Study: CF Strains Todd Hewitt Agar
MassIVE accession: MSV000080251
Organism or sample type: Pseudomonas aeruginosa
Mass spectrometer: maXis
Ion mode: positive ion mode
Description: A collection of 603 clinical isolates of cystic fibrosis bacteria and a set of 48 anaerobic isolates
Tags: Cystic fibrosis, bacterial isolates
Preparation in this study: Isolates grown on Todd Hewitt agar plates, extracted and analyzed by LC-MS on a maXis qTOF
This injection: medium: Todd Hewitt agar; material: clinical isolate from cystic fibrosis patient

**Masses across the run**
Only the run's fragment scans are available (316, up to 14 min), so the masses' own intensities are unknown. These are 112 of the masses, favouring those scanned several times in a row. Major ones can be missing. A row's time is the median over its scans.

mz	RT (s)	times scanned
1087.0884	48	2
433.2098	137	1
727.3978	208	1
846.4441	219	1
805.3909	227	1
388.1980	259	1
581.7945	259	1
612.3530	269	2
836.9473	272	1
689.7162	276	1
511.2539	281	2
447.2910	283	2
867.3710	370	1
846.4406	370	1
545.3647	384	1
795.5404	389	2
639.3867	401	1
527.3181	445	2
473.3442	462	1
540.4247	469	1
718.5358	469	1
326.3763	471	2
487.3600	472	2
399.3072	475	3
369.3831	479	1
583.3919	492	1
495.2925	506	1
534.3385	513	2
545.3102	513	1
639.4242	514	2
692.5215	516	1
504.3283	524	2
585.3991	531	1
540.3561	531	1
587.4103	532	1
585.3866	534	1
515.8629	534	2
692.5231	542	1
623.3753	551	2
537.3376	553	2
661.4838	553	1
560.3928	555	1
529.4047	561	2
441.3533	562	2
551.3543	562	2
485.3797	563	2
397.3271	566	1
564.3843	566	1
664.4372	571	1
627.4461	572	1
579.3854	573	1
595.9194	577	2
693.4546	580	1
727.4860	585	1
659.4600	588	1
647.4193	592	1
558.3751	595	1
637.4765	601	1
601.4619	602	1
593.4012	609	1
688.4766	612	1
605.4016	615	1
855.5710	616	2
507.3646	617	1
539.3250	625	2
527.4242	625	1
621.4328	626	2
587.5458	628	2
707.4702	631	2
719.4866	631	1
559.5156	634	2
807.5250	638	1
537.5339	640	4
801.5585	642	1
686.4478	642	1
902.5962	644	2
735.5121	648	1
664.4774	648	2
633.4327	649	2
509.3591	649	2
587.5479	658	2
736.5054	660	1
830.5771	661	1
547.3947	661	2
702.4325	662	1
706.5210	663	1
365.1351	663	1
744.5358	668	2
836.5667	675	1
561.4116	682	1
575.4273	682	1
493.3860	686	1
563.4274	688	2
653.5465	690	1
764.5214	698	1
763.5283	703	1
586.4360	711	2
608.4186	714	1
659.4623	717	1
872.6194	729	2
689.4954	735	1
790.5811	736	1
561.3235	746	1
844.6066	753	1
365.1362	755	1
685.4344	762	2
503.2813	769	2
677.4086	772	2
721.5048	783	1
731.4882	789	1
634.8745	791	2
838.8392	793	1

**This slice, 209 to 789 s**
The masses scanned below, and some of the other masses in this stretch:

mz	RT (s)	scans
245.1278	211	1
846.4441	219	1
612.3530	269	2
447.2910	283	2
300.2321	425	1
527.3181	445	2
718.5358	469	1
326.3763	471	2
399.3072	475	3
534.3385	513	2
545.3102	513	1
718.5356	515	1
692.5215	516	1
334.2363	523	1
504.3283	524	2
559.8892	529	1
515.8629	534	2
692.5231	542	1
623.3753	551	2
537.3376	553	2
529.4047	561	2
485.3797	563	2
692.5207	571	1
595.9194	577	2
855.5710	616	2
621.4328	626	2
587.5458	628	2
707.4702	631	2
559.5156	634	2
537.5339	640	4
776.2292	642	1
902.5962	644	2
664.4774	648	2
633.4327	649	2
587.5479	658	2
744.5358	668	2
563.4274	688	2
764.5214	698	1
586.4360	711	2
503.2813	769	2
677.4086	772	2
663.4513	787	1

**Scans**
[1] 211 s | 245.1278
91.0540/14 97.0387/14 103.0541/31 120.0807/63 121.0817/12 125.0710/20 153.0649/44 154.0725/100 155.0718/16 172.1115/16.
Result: Likely cyclo(L-Phe-D-Pro), O=C1NC(Cc2ccccc2)C(=O)N2CCCC12 or a close isomer (C14H16N2O2, [M+H]+). (p = 0.77). Likely class: Carboxylic acids and derivatives.
Fragment ions: 91.0540 C7H7+; 97.0387 C4H5N2O+; 103.0541 C8H7+; 120.0807 C8H10N+; 125.0710 C6H9N2O+; 153.0649 C7H9N2O2+ loss of C7H8; 172.1115 C12H14N+ loss of C2H3NO2

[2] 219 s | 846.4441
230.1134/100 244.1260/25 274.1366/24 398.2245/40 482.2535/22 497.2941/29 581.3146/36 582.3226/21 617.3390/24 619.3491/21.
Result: Unassigned.

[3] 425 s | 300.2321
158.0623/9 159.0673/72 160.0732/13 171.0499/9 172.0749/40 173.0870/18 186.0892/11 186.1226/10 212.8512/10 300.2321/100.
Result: Ion C20H30NO+, likely [M+H]+ of C20H29NO; structure open. (p = 0.94). Likely class: Quinolines and derivatives.
Chance of each structure for C20H29NO [M+H]+: 21% 2-Undecyl-4(1H)-quinolinone, CCCCCCCCCCCc1cc(=O)c2ccccc2[nH]1; 4% 1-methyl-2-n-decylquinolin-4(1h)-one, CCCCCCCCCCc1cc(=O)c2ccccc2n1C; 75% not listed
Fragment ions: 172.0749 C11H10NO+; 186.0892 C12H12NO+; 300.2321 C20H30NO+ precursor

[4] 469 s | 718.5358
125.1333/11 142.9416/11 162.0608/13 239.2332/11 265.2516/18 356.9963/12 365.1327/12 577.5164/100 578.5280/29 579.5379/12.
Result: PE 34:1, C39H76NO8P, [M+H]+; phosphatidylethanolamine by its class-specific fragments.
Fragment ions: 125.1333 C9H17+; 265.2516 C18H33O+; 577.5164 C37H69O4+; 578.5280 C33H73NO4P+

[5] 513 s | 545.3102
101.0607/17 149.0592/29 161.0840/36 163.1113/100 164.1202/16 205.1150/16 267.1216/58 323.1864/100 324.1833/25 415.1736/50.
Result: Composition C31H45O8+; not identified further. (p = 0.90).
Chance of each structure for C31H44O8 [M+H]+: 21% CC(C)(C)c1cc(CCC(=O)OCC(CO)(CO)COC(=O)CCc2ccc(O)c(C(C)(C)C)c2)ccc1O; 79% not listed
Fragment ions: 101.0607 C5H9O2+; 149.0592 C9H9O2+; 163.1113 C11H15O+; 267.1216 C14H19O5+; 323.1864 C18H27O5+; 415.1736 C23H27O7+

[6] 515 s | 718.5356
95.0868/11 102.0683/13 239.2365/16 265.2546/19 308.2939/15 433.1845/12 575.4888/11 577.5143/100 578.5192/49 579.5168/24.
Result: [M+H]+ of PE 34:1, C39H76NO8P (rule-based lipid annotation).
Fragment ions: 239.2365 C16H31O+; 308.2939 C20H38NO+; 577.5143 C37H69O4+

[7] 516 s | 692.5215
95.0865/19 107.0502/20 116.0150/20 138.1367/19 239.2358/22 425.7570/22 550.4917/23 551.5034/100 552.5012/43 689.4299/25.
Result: [M+H]+ of PE 32:0, C37H74NO8P (rule-based lipid annotation). Sum composition; the individual chains are not resolved.
Fragment ions: 95.0865 C7H11+; 239.2358 C16H31O+; 550.4917 C31H69NO4P+; 551.5034 C35H67O4+

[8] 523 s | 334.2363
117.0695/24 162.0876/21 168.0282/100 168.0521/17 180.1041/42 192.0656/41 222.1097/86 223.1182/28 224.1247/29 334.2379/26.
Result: Ion formula probably C20H32NO3+. This scan alone may not settle the call. Much of the strong signal is not assigned to this ion.

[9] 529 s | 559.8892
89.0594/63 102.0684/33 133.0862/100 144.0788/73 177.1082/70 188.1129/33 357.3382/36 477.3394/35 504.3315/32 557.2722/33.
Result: Small ions: 89.0594 C4H9O2+. Often a marker: 89.0594 (polyethylene glycol unit); isomers are possible.

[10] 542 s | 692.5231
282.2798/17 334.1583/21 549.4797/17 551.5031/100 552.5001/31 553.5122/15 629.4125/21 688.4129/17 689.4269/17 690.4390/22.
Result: PE 32:0, C37H74NO8P, [M+H]+; phosphatidylethanolamine by its class-specific fragments.
Fragment ions: 282.2798 C18H36NO+; 551.5031 C35H67O4+; 552.5001 C34H66NO4+

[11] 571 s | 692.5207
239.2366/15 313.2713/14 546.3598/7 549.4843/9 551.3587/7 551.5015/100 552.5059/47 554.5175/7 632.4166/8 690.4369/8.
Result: [M+H]+ of PE 32:0, C37H74NO8P (rule-based lipid annotation).
Fragment ions: 239.2366 C16H31O+; 313.2713 C19H37O3+; 549.4843 C35H65O4+; 551.5015 C35H67O4+

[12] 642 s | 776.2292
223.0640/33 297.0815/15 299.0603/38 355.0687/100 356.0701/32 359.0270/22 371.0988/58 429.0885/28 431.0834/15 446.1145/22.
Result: Reads as siloxane background ion. (p = 0.95)

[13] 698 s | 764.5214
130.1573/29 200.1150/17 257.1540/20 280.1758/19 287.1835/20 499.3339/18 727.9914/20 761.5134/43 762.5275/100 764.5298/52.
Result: Small ions: 130.1573 C8H20N+.

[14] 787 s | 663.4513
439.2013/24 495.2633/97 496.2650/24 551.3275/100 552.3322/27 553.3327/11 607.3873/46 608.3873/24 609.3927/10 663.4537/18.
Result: C42H63O4P, [M+H]+: Tris(2,4-di-tert-butylphenyl)phosphate or an isomer (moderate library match). CC(C)(C)c1ccc(OP(=O)(Oc2ccc(C(C)(C)C)cc2C(C)(C)C)Oc2ccc(C(C)(C)C)cc2C(C)(C)C)c(C(C)(C)C)c1.
Fragment ions: 439.2013 C26H32O4P+; 495.2633 C30H40O4P+; 551.3275 C34H48O4P+; 607.3873 C38H56O4P+ loss of C4H8; 663.4537 C42H64O4P+ precursor

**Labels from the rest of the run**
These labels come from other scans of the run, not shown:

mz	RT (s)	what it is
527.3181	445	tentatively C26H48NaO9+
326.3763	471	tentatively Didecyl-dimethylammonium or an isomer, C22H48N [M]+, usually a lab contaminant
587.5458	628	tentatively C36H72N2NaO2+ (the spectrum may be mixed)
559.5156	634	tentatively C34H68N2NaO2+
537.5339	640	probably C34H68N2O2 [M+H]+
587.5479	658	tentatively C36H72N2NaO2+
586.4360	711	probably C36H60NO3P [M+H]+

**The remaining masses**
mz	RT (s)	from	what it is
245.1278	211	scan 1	likely cyclo(L-Phe-D-Pro) or an isomer, C14H16N2O2 [M+H]+
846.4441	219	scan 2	unassigned
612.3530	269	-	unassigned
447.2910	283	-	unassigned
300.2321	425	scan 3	probably C20H29NO [M+H]+
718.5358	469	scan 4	PE 34:1, C39H76NO8P [M+H]+
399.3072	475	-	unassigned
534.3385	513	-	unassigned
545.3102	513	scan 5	C31H45O8+
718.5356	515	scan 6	PE 34:1, C39H76NO8P [M+H]+
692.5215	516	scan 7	PE 32:0, C37H74NO8P [M+H]+
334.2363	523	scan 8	tentatively C20H32NO3+ (the spectrum may be mixed)
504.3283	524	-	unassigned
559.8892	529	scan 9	unassigned
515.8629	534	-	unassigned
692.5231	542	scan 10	PE 32:0, C37H74NO8P [M+H]+
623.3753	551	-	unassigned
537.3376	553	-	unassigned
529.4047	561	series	probably an ethoxylated polymer, one of a series with steps of C2H4O
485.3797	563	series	probably an ethoxylated polymer, one of a series with steps of C2H4O
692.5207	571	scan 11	PE 32:0, C37H74NO8P [M+H]+
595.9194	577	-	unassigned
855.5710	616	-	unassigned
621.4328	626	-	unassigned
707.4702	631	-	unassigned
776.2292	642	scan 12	probably a siloxane background ion
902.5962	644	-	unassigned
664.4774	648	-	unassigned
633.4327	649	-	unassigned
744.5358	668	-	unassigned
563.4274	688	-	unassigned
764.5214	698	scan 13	unassigned
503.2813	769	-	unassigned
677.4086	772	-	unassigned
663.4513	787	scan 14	tentatively Tris(2,4-di-tert-butylphenyl)phosphate or an isomer, C42H63O4P [M+H]+, usually a lab contaminant